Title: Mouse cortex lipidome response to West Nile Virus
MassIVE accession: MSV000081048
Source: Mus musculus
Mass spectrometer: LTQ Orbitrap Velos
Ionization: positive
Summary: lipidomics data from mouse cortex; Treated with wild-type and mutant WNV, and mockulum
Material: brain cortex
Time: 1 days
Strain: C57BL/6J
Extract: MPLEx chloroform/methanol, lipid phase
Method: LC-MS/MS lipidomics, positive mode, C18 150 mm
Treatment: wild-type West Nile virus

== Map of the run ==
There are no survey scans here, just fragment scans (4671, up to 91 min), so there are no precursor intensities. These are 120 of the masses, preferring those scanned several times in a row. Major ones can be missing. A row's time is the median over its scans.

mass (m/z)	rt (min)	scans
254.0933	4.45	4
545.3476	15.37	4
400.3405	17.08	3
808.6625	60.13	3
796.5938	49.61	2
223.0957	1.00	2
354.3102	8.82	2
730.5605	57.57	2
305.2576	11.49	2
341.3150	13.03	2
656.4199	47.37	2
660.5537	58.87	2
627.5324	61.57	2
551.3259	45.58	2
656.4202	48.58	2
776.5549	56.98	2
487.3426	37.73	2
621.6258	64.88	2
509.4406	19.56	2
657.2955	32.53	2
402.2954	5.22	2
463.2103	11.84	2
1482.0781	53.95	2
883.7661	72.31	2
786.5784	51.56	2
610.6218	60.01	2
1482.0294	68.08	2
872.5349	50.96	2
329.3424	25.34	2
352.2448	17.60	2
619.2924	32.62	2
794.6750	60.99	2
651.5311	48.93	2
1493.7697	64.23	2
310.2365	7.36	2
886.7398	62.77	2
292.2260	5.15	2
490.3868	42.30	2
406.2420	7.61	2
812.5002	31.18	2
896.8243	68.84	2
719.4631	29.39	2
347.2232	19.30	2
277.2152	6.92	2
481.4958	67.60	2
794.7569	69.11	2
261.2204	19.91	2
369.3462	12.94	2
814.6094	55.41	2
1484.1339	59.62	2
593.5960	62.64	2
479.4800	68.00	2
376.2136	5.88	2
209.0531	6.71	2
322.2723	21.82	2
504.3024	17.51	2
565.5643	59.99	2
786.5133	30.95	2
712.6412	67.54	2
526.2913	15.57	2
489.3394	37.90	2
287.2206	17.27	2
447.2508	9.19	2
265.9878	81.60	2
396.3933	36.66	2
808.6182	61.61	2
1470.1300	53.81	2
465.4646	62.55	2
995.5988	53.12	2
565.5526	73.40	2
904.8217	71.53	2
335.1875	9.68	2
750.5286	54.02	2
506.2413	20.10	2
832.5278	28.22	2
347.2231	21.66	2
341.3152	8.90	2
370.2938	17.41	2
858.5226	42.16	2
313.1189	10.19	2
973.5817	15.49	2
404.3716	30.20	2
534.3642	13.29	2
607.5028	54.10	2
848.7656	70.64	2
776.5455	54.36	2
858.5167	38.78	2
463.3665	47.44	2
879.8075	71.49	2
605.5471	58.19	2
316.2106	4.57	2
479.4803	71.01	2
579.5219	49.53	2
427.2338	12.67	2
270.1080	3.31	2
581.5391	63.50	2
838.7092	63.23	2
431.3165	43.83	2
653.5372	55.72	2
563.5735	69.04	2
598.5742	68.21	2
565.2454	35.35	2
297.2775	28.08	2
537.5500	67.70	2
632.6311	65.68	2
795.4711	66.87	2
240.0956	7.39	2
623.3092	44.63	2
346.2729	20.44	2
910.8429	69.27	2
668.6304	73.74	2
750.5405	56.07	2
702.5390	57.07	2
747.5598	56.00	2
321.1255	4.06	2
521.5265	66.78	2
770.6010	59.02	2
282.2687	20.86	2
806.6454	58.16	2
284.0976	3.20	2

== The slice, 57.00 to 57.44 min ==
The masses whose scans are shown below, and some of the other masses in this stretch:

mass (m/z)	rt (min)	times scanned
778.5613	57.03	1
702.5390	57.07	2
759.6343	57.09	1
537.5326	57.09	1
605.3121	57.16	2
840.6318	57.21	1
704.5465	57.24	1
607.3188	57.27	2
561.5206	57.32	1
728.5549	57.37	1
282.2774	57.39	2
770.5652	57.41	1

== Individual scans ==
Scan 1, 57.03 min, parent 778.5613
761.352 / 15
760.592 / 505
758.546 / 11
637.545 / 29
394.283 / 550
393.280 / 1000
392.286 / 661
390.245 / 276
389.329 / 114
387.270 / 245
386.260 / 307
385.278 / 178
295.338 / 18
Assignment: Tentatively the lipid PE 40:5 (C45H80NO8P, [M+H-H2O]+). The selected precursor is its M+2 isotope peak. Estimated probability 0.64.

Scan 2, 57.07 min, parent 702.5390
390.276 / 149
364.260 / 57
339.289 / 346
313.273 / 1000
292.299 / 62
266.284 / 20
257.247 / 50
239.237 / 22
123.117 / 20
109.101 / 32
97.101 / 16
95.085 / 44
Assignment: Composition C39H77NO7P+; not identified further. Estimated probability 0.99. Class: Glycerophospholipids.
Peak formulas, by exact mass: 95.085 C7H11+; 257.247 C16H33O2+; 292.299 C20H38N+; 313.273 C19H37O3+; 339.289 C21H39O3+; 364.260 C18H39NO4P+; 390.276 C20H41NO4P+

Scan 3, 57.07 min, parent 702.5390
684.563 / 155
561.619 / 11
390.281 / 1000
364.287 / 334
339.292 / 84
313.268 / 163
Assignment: Composition C39H77NO7P+; not identified further. This scan alone may not settle the call. Much of the strong signal is not assigned to this ion.

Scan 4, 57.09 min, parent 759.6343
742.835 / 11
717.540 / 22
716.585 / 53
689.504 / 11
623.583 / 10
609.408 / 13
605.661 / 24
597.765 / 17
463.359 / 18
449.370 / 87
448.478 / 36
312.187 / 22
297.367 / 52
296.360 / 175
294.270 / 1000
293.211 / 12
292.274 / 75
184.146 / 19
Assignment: Tentative composition C43H88N2O6P+. This scan alone may not settle the call.

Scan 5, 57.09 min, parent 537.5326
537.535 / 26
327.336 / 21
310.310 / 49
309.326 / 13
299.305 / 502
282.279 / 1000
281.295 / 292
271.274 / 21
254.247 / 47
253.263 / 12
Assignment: [M+H]+ of C34H68N2O2; a weak lead is N-[2-(hexadecanoylamino)ethyl]hexadecanamide, CCCCCCCCCCCCCCCC(=O)NCCNC(=O)CCCCCCCCCCCCCCC or something close to it. Estimated probability 0.57.
Peak formulas, by exact mass: 254.247 C16H32NO+; 281.295 C18H37N2+; 282.279 C18H36NO+; 299.305 C18H39N2O+; 310.310 C20H40NO+; 537.535 C34H69N2O2+ (precursor)

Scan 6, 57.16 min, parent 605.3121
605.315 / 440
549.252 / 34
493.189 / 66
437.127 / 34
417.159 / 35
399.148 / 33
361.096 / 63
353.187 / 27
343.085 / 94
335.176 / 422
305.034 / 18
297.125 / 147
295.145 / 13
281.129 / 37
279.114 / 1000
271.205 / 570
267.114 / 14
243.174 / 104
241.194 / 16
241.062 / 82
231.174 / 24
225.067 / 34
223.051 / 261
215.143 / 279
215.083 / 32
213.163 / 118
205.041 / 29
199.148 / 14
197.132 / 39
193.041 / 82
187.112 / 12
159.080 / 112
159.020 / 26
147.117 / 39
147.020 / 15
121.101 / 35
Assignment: Level 2: Bis (2,4-di-tert-butylphenyl) pentaerythritol diphosphite | C33H50O6P2 | [M+H]+ | CC(C)(C)c1ccc(OP2OCC3(CO2)COP(Oc2ccc(C(C)(C)C)cc2C(C)(C)C)OC3)c(C(C)(C)C)c1.
Peak formulas, by exact mass: 159.080 C11H11O+; 213.163 C16H21+; 215.143 C15H19O+; 223.051 C11H12O3P+; 243.174 C17H23O+; 271.205 C19H27O+; 279.114 C15H20O3P+; 335.176 C19H28O3P+; 605.315 C33H51O6P2+ (precursor)

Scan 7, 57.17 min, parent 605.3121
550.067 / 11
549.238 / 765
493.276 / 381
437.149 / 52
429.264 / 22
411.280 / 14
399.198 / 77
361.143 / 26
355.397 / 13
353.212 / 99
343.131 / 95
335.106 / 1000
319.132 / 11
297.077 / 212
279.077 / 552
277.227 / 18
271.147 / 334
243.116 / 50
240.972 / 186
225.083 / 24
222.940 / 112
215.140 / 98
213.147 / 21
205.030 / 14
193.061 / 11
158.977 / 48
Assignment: Composition C33H51O6P2+; not identified further. This scan alone may not settle the call.

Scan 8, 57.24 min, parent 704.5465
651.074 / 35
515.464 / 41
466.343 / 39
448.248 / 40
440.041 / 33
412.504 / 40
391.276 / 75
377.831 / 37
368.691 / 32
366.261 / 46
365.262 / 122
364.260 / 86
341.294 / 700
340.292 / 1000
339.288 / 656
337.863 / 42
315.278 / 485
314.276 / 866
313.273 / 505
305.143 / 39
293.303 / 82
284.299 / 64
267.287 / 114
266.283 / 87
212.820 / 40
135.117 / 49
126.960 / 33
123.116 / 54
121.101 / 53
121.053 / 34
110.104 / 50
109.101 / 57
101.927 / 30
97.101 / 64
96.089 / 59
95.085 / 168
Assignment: Small ions: 123.116 C9H15+, 121.101 C9H13+, 109.101 C8H13+, 97.101 C7H13+, 95.085 C7H11+.

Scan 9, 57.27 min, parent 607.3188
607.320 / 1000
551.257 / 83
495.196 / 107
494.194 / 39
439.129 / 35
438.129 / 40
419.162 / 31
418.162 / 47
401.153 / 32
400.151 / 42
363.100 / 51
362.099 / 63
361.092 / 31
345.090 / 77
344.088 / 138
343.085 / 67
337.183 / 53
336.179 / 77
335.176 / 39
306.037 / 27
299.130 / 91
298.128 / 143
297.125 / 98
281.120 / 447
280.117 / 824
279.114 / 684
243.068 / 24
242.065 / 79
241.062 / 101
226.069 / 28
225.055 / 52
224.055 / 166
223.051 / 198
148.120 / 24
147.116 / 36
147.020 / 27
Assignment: Tentative composition C33H51O6P2+. The selected precursor is its M+2 isotope peak.

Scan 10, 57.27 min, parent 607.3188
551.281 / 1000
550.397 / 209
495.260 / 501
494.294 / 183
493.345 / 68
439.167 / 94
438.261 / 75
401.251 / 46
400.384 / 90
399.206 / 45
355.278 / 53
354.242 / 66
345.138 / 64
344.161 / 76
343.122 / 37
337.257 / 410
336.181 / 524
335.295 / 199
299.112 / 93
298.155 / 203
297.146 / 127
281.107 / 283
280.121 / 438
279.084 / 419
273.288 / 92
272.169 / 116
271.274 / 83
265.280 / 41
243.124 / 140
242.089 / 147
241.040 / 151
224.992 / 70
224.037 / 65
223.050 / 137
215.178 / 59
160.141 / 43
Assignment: Tentative composition C33H51O6P2+. The selected precursor is its M+2 isotope peak.

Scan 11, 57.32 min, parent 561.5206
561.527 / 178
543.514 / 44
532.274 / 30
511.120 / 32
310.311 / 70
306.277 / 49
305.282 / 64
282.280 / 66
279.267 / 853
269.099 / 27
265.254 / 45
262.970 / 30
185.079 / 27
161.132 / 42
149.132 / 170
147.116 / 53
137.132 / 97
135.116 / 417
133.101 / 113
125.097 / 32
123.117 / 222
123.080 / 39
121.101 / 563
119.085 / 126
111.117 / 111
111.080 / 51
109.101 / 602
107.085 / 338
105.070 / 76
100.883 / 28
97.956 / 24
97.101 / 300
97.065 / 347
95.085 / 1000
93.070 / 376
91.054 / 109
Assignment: Tentative composition C37H69O3+. Estimated probability 0.87.
Peak formulas, by exact mass: 91.054 C7H7+; 93.070 C7H9+; 95.085 C7H11+; 97.065 C6H9O+; 97.101 C7H13+; 105.070 C8H9+; 107.085 C8H11+; 109.101 C8H13+; 111.080 C7H11O+; 111.117 C8H15+; 119.085 C9H11+; 121.101 C9H13+; 123.117 C9H15+; 133.101 C10H13+; 135.116 C10H15+; 137.132 C10H17+; 147.116 C11H15+; 149.132 C11H17+; 161.132 C12H17+; 279.267 C19H35O+; 543.514 C37H67O2+ (loss of H2O); 561.527 C37H69O3+ (precursor)

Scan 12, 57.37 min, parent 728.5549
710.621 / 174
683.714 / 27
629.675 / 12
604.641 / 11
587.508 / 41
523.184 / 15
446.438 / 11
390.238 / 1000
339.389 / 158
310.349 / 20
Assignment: Tentative composition C41H79NO7P+. This scan alone may not settle the call.

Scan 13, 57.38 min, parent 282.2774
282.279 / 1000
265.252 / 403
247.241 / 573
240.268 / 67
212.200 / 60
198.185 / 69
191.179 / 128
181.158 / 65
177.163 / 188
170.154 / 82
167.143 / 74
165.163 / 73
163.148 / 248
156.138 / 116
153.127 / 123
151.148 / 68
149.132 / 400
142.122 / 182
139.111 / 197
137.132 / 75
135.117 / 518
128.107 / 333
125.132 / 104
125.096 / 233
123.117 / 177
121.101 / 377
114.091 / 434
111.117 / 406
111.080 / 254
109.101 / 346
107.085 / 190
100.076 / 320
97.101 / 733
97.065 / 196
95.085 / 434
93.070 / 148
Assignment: Tentatively the lipid FA 18:1 amide (C18H35NO, [M+H]+). Estimated probability 0.53.
Peak formulas, by exact mass: 93.070 C7H9+; 95.085 C7H11+; 97.065 C6H9O+; 97.101 C7H13+; 100.076 C5H10NO+; 107.085 C8H11+; 109.101 C8H13+; 111.080 C7H11O+; 111.117 C8H15+; 114.091 C6H12NO+; 121.101 C9H13+; 123.117 C9H15+; 125.096 C8H13O+; 125.132 C9H17+; 128.107 C7H14NO+; 135.117 C10H15+; 137.132 C10H17+; 139.111 C9H15O+; 142.122 C8H16NO+; 149.132 C11H17+; 151.148 C11H19+; 153.127 C10H17O+; 156.138 C9H18NO+; 165.163 C12H21+; 167.143 C11H19O+; 170.154 C10H20NO+; 181.158 C12H21O+; 198.185 C12H24NO+ (loss of C6H12); 212.200 C13H26NO+ (loss of C5H10); 240.268 C16H34N+ (loss of C2H2O); 247.241 C18H31+ (loss of H2O + NH3); 265.252 C18H33O+ (loss of NH3); 282.279 C18H36NO+ (precursor)

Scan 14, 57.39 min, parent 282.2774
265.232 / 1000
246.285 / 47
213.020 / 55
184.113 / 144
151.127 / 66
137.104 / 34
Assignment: Tentative composition C18H36NO+. Much of the strong signal is not assigned to this ion.

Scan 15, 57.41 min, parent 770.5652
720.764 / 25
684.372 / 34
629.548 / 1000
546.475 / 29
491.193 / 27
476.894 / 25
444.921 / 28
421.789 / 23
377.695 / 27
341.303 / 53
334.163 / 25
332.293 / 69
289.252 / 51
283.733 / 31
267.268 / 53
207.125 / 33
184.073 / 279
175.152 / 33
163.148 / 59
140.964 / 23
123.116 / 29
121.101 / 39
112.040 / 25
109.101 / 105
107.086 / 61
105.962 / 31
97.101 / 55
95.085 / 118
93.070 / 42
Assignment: Composition C43H81NO8P+; not identified further. Estimated probability 1.00.
Peak formulas, by exact mass: 93.070 C7H9+; 95.085 C7H11+; 97.101 C7H13+; 107.086 C8H11+; 109.101 C8H13+; 163.148 C12H19+; 184.073 C5H15NO4P+; 267.268 C18H35O+; 289.252 C20H33O+; 332.293 C22H38NO+; 629.548 C41H73O4+

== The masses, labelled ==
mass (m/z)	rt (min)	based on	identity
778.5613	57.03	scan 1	perhaps an isotope peak of C45H79NO7P+
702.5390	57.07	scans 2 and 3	C39H77NO7P+
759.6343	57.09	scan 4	tentatively C43H88N2O6P+
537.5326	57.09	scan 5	tentatively N-[2-(hexadecanoylamino)ethyl]hexadecanamide or an isomer, C34H68N2O2 [M+H]+, usually a lab contaminant
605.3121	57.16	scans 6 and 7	putatively Bis (2,4-di-tert-butylphenyl) pentaerythritol diphosphite, C33H50O6P2 [M+H]+, usually a lab contaminant
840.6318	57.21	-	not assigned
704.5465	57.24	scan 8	not assigned
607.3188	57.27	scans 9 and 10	perhaps an isotope peak of C33H51O6P2+
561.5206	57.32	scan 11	tentatively C37H69O3+
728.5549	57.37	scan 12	tentatively C41H79NO7P+
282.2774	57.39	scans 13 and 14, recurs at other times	tentatively FA 18:1 amide, C18H35NO [M+H]+, usually a lab contaminant (perhaps background, or a peak's tail)
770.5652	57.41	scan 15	C43H81NO8P+